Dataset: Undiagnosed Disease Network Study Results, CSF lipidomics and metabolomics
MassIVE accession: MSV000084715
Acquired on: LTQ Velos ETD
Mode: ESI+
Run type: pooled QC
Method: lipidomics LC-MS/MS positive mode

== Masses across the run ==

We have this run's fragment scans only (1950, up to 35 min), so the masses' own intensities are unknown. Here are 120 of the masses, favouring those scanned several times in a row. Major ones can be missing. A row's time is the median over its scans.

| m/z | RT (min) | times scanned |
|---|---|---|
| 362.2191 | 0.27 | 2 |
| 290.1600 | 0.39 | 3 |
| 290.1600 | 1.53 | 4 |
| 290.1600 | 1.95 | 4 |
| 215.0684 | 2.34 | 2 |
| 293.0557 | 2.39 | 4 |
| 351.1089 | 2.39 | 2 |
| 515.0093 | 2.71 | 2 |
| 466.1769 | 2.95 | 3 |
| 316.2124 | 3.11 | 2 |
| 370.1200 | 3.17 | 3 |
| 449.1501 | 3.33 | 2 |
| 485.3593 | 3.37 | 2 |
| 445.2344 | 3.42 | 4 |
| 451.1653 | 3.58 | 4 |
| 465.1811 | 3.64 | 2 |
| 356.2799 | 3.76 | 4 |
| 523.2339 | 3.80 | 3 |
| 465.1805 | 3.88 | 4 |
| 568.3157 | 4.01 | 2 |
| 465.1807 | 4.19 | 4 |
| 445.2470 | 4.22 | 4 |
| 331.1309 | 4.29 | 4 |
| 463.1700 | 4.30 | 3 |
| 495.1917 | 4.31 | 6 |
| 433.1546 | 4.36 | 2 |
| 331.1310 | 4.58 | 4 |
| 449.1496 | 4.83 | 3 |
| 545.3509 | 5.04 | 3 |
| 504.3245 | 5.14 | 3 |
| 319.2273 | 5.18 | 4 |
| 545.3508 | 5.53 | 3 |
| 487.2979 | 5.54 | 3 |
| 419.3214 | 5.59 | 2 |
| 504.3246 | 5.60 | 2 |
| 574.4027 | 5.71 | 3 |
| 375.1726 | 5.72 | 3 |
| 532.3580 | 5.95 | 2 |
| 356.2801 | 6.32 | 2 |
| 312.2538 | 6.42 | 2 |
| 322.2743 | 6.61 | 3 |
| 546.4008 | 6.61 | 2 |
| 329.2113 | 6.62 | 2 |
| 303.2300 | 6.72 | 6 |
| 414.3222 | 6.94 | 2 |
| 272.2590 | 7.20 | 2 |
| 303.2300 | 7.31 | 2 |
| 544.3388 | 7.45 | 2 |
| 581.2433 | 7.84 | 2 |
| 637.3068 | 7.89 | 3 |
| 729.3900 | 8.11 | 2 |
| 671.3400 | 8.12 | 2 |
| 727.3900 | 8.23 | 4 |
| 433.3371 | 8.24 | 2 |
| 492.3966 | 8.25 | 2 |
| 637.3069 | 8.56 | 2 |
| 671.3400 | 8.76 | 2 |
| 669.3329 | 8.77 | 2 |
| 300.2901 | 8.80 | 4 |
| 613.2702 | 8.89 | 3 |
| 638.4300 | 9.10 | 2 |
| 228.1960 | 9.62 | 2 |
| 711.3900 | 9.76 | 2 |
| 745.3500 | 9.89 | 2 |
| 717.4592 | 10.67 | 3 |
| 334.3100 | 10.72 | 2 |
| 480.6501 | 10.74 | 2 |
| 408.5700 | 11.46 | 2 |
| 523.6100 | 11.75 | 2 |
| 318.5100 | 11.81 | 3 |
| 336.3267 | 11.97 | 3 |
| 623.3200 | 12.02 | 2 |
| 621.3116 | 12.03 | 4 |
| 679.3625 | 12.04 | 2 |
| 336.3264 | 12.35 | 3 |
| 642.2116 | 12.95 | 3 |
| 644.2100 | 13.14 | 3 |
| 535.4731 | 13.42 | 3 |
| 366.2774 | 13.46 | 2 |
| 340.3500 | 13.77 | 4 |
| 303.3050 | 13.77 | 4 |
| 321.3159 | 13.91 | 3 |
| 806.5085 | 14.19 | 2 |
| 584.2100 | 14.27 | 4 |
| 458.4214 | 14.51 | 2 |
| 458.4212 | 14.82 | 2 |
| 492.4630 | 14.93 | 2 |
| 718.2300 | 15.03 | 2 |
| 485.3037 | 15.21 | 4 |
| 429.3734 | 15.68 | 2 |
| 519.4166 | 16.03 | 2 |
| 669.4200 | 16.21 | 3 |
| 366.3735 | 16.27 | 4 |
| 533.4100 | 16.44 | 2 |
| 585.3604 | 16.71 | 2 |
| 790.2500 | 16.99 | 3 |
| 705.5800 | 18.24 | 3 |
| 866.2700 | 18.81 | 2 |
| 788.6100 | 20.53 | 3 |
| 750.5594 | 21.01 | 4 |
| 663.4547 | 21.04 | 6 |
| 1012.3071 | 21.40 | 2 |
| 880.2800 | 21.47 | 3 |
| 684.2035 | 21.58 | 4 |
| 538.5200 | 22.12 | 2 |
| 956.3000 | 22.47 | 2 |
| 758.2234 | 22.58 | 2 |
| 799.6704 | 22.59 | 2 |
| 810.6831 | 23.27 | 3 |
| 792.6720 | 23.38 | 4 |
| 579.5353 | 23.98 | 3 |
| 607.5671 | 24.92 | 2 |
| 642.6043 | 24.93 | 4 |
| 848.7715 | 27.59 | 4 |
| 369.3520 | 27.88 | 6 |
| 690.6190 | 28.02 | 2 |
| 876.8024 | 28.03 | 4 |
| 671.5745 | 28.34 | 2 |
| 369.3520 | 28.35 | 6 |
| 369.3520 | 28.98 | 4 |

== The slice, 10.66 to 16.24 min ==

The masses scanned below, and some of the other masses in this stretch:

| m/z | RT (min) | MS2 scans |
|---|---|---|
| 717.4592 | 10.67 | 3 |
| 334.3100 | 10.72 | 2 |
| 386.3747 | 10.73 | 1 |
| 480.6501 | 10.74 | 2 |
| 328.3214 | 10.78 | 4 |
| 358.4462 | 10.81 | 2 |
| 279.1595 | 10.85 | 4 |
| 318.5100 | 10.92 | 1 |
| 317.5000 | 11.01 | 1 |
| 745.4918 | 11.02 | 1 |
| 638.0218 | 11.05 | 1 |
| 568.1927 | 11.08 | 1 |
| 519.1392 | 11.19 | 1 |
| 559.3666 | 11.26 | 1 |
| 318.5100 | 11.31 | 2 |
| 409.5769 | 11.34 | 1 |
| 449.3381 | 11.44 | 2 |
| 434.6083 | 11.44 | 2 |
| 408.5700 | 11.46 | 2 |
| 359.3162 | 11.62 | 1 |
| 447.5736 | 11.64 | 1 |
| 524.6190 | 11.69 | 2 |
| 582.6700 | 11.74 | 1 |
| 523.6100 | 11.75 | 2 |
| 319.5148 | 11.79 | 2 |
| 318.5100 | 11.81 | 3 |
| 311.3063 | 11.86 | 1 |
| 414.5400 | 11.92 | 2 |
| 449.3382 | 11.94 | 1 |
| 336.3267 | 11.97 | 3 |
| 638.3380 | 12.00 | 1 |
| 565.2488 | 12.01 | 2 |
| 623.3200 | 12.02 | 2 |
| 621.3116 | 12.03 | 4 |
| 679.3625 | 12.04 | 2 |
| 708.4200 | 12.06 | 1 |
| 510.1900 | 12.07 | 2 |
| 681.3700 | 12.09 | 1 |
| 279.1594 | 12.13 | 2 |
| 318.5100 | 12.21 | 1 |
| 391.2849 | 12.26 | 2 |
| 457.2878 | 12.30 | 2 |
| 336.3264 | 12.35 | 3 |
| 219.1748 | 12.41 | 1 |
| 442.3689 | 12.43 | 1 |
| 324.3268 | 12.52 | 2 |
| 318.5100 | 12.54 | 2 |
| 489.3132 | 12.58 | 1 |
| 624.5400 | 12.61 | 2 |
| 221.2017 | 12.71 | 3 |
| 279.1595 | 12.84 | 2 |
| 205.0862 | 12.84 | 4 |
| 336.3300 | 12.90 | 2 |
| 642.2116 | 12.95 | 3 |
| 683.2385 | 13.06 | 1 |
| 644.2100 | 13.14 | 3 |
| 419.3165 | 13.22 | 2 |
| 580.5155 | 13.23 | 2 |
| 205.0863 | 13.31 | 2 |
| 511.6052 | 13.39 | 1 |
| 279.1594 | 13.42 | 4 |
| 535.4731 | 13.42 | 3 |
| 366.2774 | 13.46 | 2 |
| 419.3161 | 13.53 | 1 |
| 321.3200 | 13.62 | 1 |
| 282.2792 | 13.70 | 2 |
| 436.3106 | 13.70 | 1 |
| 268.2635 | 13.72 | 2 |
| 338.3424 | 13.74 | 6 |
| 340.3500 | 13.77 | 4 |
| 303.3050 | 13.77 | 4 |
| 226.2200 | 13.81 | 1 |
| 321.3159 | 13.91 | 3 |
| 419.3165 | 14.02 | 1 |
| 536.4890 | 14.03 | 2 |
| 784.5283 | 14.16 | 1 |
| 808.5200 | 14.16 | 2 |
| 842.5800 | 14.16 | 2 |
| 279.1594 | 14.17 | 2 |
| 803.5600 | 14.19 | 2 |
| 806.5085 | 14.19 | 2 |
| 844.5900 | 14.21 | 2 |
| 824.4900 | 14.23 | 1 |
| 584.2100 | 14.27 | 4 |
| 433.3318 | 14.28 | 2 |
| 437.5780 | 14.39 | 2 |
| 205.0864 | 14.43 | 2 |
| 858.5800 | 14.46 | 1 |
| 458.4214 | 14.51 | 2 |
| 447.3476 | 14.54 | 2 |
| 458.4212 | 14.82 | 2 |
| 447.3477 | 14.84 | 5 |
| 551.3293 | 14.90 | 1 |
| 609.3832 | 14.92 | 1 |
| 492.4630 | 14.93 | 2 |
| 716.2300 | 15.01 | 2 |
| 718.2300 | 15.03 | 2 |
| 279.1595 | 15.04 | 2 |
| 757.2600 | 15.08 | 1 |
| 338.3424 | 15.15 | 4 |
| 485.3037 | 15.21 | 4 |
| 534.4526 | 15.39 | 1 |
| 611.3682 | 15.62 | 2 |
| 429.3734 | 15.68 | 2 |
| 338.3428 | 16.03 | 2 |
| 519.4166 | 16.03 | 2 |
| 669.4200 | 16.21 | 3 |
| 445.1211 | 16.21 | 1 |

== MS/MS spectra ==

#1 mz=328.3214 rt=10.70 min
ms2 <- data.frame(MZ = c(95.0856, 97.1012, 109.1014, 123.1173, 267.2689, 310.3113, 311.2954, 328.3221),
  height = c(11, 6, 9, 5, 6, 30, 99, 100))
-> Likely NAE 18:0, CCCCCCCCCCCCCCCCCC(=O)NCCO or a close isomer (C20H41NO2, [M+H]+). Estimated probability 0.70.
Annotated peaks:
  95.0856: C7H11+
  97.1012: C7H13+
  109.1014: C8H13+
  123.1173: C9H15+
  267.2689: C18H35O+ loss of C2H7NO
  310.3113: C20H40NO+ loss of H2O
  311.2954: C20H39O2+ loss of NH3
  328.3221: C20H42NO2+ precursor

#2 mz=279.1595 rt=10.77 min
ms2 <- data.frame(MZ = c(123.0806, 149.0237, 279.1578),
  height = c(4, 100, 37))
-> C16H23O4+; most likely C16H22O4 as [M+H]+. No structure assigned. Estimated probability 0.95.
Annotated peaks:
  123.0806: C8H11O+
  149.0237: C8H5O3+
  279.1578: C16H23O4+ precursor

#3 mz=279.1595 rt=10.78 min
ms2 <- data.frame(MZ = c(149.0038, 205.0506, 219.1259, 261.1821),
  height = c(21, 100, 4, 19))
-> Composition C16H23O4+; not identified further. This scan alone may not settle the call. Much of the strong signal is not assigned to this ion.

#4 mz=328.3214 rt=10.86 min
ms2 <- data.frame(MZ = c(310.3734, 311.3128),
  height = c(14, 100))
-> Composition C20H42NO2+; not identified further. Much of the strong signal is not assigned to this ion.

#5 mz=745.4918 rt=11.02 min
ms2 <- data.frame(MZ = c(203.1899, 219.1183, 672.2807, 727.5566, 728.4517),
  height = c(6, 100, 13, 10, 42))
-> C44H65N4O6+; most likely C44H61N3O6 as [M+NH4]+. No structure assigned. Another ion of the same compound would help confirm this. Estimated probability 0.74.
Annotated peaks:
  219.1183: C17H15+

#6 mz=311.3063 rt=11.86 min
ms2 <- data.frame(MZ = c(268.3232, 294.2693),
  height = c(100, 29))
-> Ion formula probably C19H39N2O+. This scan alone may not settle the call. Much of the strong signal is not assigned to this ion.

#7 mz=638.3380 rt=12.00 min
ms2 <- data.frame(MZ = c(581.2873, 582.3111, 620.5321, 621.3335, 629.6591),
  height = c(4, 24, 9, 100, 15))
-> Ion formula probably C33H54NO7P2+. Another ion of the same compound would help confirm this.

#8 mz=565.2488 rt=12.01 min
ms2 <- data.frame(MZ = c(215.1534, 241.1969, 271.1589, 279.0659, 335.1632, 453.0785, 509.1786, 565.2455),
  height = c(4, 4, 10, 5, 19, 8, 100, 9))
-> Formula: undetermined. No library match.

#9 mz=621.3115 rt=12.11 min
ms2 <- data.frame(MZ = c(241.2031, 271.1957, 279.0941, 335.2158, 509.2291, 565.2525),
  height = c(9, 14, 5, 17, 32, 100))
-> Composition C33H51O7P2+; not identified further. This scan alone may not settle the call.

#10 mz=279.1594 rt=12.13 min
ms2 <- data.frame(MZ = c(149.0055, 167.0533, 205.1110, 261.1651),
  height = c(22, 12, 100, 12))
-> Composition C16H23O4+; not identified further. This scan alone may not settle the call. Much of the strong signal is not assigned to this ion.

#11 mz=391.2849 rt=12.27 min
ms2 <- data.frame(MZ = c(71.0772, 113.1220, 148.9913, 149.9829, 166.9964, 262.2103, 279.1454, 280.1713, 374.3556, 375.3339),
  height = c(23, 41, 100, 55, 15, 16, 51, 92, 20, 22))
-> Ion formula probably C24H39O4+. This scan alone may not settle the call. Much of the strong signal is not assigned to this ion.

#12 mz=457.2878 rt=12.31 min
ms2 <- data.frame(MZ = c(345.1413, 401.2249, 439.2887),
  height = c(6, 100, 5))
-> Ion formula probably C28H42O3P+. This scan alone may not settle the call. Estimated probability 0.69.
Annotated peaks:
  401.2249: C24H34O3P+ loss of C4H8
Chance of each structure for C28H41O3P [M+H]+:
  CC(C)(C)c1cc(C(C)(C)C)c2op(O)oc3c(C(C)(C)C)cc(C(C)(C)C)cc3c2c1: 0.17
  other: 0.83

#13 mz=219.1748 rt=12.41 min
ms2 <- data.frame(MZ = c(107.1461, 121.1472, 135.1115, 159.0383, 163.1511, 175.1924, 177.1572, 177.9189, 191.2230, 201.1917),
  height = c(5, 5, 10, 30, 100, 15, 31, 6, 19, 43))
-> Composition C15H23O+; not identified further. This scan alone may not settle the call.

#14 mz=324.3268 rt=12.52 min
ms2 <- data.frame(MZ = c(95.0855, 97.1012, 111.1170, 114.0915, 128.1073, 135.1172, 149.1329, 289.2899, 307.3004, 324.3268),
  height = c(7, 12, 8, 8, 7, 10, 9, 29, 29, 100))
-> Likely the lipid FA 21:1 amide (C21H41NO, [M+H]+). Estimated probability 0.73.
Annotated peaks:
  95.0855: C7H11+
  97.1012: C7H13+
  111.1170: C8H15+
  114.0915: C6H12NO+
  128.1073: C7H14NO+
  135.1172: C10H15+
  149.1329: C11H17+
  289.2899: C21H37+ loss of H2O + NH3
  307.3004: C21H39O+ loss of NH3
  324.3268: C21H42NO+ precursor

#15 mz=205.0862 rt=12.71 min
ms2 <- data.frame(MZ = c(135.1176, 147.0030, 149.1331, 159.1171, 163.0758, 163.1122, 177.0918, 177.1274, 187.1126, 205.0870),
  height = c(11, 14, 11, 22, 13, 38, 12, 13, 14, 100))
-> Ion formula probably C12H13O3+. This scan alone may not settle the call.

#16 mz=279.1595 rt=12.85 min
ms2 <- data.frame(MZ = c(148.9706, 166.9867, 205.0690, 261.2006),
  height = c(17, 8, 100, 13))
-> Composition C16H23O4+; not identified further. This scan alone may not settle the call. Much of the strong signal is not assigned to this ion.

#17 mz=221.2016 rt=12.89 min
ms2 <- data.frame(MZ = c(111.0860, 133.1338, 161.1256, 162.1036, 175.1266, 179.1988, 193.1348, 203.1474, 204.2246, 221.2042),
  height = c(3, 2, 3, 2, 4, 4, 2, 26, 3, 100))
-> Formula: undetermined. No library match.

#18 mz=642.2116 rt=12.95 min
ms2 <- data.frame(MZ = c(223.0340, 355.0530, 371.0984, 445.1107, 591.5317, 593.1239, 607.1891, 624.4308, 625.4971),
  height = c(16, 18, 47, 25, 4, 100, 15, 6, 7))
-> Reads as siloxane background ion. This scan alone may not settle the call. Estimated probability 0.93.

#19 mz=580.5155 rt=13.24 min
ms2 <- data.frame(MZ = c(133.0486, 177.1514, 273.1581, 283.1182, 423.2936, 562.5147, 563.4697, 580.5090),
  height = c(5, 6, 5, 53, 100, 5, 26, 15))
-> Ion formula probably C32H70NO7+. This scan alone may not settle the call. Much of the strong signal is not assigned to this ion.

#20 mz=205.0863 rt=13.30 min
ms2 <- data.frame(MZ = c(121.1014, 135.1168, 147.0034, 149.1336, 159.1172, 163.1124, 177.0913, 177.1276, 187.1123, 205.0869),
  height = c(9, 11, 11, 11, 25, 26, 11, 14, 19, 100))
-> Ion formula probably C12H13O3+. This scan alone may not settle the call.

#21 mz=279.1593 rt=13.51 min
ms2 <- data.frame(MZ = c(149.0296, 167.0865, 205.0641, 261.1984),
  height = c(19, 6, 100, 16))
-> Composition C16H23O4+; not identified further. This scan alone may not settle the call. Much of the strong signal is not assigned to this ion.

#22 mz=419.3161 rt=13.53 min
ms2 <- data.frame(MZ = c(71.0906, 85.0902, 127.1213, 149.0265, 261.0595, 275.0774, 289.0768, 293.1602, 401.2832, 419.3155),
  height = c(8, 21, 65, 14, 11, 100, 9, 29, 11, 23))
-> Composition C26H43O4+; not identified further. This scan alone may not settle the call. Much of the strong signal is not assigned to this ion.

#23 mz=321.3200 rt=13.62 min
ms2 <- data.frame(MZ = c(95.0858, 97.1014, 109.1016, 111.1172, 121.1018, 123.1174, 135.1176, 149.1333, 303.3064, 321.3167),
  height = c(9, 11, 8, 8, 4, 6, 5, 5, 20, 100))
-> Small ions: 121.1018 C9H13+, 111.1172 C8H15+, 109.1016 C8H13+, 97.1014 C7H13+, 95.0858 C7H11+. Formula: undetermined. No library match.

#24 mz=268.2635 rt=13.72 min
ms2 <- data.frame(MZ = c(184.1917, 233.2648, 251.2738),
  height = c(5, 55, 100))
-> Composition C17H34NO+; not identified further. This scan alone may not settle the call. Much of the strong signal is not assigned to this ion.

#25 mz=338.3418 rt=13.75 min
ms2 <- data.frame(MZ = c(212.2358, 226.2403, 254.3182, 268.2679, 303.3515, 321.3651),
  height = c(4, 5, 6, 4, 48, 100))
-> Composition C22H44NO+; not identified further. This scan alone may not settle the call. Much of the strong signal is not assigned to this ion.

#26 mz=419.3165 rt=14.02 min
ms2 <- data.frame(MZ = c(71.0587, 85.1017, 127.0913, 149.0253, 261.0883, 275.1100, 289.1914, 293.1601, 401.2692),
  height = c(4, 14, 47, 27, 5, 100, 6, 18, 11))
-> Ion formula probably C26H43O4+. This scan alone may not settle the call. Much of the strong signal is not assigned to this ion.

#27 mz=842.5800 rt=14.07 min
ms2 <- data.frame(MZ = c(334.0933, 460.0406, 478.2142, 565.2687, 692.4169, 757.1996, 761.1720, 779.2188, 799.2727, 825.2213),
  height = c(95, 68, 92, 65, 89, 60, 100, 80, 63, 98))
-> Ion formula probably C50H76N5O6+. Another ion of the same compound would help confirm this.

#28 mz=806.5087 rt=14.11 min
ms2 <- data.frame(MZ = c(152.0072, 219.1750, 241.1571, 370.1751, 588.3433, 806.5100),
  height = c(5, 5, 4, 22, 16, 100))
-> Tentatively CC(C)Cc1cc(Cn2c(=O)n(Cc3cc(CC(C)C)c(O)c(C(C)(C)C)c3)c(=O)n(Cc3cc(CC(C)C)c(O)c(C(C)(C)C)c3)c2=O)cc(C(C)(C)C)c1O or a related isomer (C48H69N3O6, [M+Na]+). Estimated probability 0.51.
Annotated peaks:
  152.0072: C3H3N3NaO3+
  219.1750: C15H23O+
  241.1571: C15H22NaO+
  370.1751: C18H25N3NaO4+
  806.5100: C48H69N3NaO6+ precursor

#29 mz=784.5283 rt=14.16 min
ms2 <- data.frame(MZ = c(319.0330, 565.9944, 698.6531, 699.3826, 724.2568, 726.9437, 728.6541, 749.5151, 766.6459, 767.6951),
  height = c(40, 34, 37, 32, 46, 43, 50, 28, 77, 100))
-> Elutes with scan 28, and together they fit one molecule, C48H69N3O6, as [M+Na]+ there and [M+H]+ here. The ion is then C48H70N3O6+.

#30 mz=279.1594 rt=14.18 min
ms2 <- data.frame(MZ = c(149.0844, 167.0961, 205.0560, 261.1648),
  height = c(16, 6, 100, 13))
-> Composition C16H23O4+; not identified further. This scan alone may not settle the call. Much of the strong signal is not assigned to this ion.

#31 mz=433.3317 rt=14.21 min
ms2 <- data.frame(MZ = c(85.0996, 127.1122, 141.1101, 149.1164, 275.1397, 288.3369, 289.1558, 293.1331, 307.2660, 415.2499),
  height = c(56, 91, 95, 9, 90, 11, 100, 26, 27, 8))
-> Ion formula probably C27H45O4+. This scan alone may not settle the call. Much of the strong signal is not assigned to this ion.

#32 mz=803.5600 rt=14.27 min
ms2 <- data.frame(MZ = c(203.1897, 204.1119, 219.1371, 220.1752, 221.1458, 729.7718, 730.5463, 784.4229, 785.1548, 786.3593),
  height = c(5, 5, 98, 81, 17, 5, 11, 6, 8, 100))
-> Ion formula probably C48H73N4O6+. What was isolated is the M+2 isotope of that ion.

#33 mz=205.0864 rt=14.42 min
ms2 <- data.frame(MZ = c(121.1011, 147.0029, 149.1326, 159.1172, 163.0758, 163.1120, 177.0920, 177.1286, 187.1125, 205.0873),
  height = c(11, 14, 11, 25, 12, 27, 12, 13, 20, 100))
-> Ion formula probably C12H13O3+. This scan alone may not settle the call.

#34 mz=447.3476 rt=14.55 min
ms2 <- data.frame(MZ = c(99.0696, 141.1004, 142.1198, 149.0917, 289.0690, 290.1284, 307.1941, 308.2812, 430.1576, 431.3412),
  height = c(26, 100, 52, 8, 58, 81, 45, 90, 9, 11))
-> Ion formula probably C28H47O4+. This scan alone may not settle the call. Much of the strong signal is not assigned to this ion.

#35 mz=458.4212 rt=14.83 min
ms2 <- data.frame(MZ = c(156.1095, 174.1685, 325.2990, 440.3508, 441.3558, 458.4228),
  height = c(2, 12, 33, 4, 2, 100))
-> Ion formula probably C27H56NO4+. This scan alone may not settle the call. Estimated probability 0.86.

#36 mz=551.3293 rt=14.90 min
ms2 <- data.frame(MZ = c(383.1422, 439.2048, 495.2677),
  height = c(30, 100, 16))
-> [M+H]+ of C34H47O4P; best candidate, uncertain: bis(2,4-ditert-butylphenyl) phenyl phosphate, CC(C)(C)c1ccc(OP(=O)(Oc2ccccc2)Oc2ccc(C(C)(C)C)cc2C(C)(C)C)c(C(C)(C)C)c1. Estimated probability 0.55.
Annotated peaks:
  383.1422: C22H24O4P+
  439.2048: C26H32O4P+
  495.2677: C30H40O4P+ loss of C4H8
Chance of each structure for C34H47O4P [M+H]+:
  bis(2,4-ditert-butylphenyl) phenyl phosphate, CC(C)(C)c1ccc(OP(=O)(Oc2ccccc2)Oc2ccc(C(C)(C)C)cc2C(C)(C)C)c(C(C)(C)C)c1: 0.55
  other: 0.45

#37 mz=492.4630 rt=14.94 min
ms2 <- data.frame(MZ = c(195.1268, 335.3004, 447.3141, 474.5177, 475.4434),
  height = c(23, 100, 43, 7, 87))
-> Ion formula probably C28H62NO5+. This scan alone may not settle the call.

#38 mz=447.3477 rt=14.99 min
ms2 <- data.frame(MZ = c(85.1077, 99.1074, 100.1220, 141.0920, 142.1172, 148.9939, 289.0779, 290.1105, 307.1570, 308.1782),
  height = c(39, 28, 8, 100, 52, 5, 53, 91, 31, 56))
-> Composition C28H47O4+; not identified further. Much of the strong signal is not assigned to this ion.

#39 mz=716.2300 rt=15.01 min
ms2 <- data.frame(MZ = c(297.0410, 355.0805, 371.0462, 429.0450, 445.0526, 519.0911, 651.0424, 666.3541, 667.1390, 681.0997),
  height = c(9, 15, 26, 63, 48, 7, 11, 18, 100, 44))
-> Reads as siloxane background ion. This scan alone may not settle the call. Estimated probability 0.93.

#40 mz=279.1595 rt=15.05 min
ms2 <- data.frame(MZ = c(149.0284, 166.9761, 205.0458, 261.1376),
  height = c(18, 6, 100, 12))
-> Composition C16H23O4+; not identified further. This scan alone may not settle the call. Much of the strong signal is not assigned to this ion.

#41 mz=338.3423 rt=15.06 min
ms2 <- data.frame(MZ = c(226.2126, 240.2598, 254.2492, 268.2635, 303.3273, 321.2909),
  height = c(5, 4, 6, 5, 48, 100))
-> Composition C22H44NO+; not identified further. This scan alone may not settle the call. Much of the strong signal is not assigned to this ion.

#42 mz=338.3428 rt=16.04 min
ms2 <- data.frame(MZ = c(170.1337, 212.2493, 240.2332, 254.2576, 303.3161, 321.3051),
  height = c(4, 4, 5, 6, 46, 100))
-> Composition C22H44NO+; not identified further. This scan alone may not settle the call.

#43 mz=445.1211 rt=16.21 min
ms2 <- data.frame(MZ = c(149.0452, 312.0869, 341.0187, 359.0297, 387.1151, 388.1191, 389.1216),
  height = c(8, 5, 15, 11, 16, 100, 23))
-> Reads as metal adduct ion. Estimated probability 0.52.

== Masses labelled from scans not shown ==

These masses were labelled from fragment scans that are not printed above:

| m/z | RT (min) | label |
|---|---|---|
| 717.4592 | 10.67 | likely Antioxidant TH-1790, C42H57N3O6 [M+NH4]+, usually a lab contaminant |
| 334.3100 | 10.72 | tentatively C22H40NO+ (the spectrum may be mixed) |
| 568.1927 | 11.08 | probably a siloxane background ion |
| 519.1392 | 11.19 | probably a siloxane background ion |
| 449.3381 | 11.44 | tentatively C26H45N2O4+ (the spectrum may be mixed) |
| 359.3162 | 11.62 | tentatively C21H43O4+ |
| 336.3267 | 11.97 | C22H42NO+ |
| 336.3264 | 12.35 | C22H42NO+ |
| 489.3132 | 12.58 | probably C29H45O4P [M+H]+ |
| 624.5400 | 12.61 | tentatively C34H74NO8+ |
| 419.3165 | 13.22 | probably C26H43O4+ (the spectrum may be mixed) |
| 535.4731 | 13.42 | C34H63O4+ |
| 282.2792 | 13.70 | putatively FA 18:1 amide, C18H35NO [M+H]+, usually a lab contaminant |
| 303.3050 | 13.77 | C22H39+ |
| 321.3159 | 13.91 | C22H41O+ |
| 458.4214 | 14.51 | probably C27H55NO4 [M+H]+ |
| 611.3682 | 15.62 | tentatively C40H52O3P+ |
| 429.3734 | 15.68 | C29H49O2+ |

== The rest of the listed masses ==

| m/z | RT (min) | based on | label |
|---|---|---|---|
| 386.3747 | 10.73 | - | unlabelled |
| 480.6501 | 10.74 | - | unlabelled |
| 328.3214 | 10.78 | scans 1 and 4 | likely NAE 18:0 or an isomer, C20H41NO2 [M+H]+ |
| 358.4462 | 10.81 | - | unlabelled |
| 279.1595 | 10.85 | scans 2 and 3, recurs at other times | probably C16H22O4 [M+H]+ (perhaps background, or a peak's tail) |
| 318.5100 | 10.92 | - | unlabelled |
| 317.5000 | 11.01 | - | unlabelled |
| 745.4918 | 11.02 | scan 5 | probably C44H61N3O6 [M+NH4]+ |
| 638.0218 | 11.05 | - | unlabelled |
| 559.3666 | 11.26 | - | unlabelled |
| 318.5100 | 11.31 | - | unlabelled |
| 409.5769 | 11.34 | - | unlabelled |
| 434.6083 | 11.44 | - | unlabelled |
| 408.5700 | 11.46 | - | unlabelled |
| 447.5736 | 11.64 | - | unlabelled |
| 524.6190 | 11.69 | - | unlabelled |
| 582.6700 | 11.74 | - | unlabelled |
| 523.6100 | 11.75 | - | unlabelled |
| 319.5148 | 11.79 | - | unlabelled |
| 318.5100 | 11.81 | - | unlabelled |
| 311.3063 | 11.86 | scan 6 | tentatively C19H39N2O+ (the spectrum may be mixed) |
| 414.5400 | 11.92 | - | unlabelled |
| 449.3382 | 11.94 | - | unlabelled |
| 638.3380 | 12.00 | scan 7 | tentatively C33H54NO7P2+ |
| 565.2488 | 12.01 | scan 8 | unlabelled |
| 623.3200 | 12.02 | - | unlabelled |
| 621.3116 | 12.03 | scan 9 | probably C33H51O7P2+ |
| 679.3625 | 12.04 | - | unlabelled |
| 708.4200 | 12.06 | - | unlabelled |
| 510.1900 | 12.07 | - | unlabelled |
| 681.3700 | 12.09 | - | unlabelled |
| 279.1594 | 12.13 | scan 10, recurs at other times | probably C16H23O4+ (the spectrum may be mixed) (perhaps background, or a peak's tail) |
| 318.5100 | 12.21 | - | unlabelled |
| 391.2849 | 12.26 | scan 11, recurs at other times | tentatively C24H39O4+ (the spectrum may be mixed) (perhaps background, or a peak's tail) |
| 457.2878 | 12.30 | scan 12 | tentatively C28H42O3P+ |
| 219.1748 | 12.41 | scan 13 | probably C15H23O+ |
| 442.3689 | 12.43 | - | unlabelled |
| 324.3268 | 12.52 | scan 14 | likely FA 21:1 amide, C21H41NO [M+H]+, usually a lab contaminant |
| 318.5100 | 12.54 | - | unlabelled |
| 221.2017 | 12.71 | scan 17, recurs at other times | unlabelled (perhaps background, or a peak's tail) |
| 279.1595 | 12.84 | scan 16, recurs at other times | probably C16H23O4+ (the spectrum may be mixed) (perhaps background, or a peak's tail) |
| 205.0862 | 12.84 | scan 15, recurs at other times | tentatively C12H13O3+ (perhaps background, or a peak's tail) |
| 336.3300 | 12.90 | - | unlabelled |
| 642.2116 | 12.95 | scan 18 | probably a siloxane background ion |
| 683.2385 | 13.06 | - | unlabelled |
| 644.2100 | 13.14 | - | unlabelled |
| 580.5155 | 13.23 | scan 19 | tentatively C32H70NO7+ (the spectrum may be mixed) |
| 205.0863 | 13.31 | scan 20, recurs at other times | tentatively C12H13O3+ (perhaps background, or a peak's tail) |
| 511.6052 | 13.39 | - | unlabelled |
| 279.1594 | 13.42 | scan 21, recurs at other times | probably C16H23O4+ (the spectrum may be mixed) (perhaps background, or a peak's tail) |
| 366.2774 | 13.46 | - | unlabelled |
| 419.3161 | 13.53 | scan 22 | probably C26H43O4+ (the spectrum may be mixed) |
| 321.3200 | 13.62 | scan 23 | unlabelled |
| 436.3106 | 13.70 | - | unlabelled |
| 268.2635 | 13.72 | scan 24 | probably C17H34NO+ (the spectrum may be mixed) |
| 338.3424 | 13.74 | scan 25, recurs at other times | probably C22H44NO+ (the spectrum may be mixed) (perhaps background, or a peak's tail) |
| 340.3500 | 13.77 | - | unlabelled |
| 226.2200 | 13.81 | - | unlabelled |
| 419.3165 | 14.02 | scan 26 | tentatively C26H43O4+ (the spectrum may be mixed) |
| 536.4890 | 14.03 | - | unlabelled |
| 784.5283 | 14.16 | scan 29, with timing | probably [M+H]+ of the molecule that gives 806.5085 (C48H69N3O6), usually a lab contaminant |
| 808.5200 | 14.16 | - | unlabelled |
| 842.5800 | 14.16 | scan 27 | tentatively C50H76N5O6+ |
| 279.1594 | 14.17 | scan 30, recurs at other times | probably C16H23O4+ (the spectrum may be mixed) (perhaps background, or a peak's tail) |
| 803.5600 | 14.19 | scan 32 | perhaps an isotope peak of C48H73N4O6+ |
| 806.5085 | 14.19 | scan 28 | tentatively CC(C)Cc1cc(Cn2c(=O)n(Cc3cc(CC(C)C)c(O)c(C(C)(C)C)c3)c(=O)n(Cc3cc(CC(C)C)c(O)c(C(C)(C)C)c3)c2=O)cc(C(C)(C)C)c1O or an isomer, C48H69N3O6 [M+Na]+, usually a lab contaminant |
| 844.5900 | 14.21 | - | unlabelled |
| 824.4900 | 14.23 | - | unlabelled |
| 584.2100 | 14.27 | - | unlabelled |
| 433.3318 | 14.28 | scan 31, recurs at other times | tentatively C27H45O4+ (the spectrum may be mixed) (perhaps background, or a peak's tail) |
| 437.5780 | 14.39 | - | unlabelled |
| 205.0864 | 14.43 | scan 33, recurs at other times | tentatively C12H13O3+ (perhaps background, or a peak's tail) |
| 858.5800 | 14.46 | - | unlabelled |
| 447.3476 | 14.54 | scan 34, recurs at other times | tentatively C28H47O4+ (the spectrum may be mixed) (perhaps background, or a peak's tail) |
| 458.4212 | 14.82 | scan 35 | tentatively C27H56NO4+ |
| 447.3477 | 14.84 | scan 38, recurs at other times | probably C28H47O4+ (the spectrum may be mixed) (perhaps background, or a peak's tail) |
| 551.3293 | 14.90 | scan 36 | tentatively bis(2,4-ditert-butylphenyl) phenyl phosphate, C34H47O4P [M+H]+, usually a lab contaminant |
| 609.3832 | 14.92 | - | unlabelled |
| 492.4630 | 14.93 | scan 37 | tentatively C28H62NO5+ |
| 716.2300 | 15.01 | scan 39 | probably a siloxane background ion |
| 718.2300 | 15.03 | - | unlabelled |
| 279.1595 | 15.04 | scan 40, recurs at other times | probably C16H23O4+ (the spectrum may be mixed) (perhaps background, or a peak's tail) |
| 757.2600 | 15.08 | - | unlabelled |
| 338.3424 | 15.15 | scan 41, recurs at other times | probably C22H44NO+ (the spectrum may be mixed) (perhaps background, or a peak's tail) |
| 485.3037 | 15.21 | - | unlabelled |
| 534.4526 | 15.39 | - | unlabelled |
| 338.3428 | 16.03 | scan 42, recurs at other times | probably C22H44NO+ (perhaps background, or a peak's tail) |
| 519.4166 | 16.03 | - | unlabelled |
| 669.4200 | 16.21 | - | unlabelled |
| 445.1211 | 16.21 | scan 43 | probably a metal adduct ion |

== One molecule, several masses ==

- At 14.19 min, 2 masses probably come from one molecule, tentatively CC(C)Cc1cc(Cn2c(=O)n(Cc3cc(CC(C)C)c(O)c(C(C)(C)C)c3)c(=O)n(Cc3cc(CC(C)C)c(O)c(C(C)(C)C)c3)c2=O)cc(C(C)(C)C)c1O or an isomer (C48H69N3O6), usually a lab contaminant: 806.5085 [M+Na]+ and 784.5283 [M+H]+.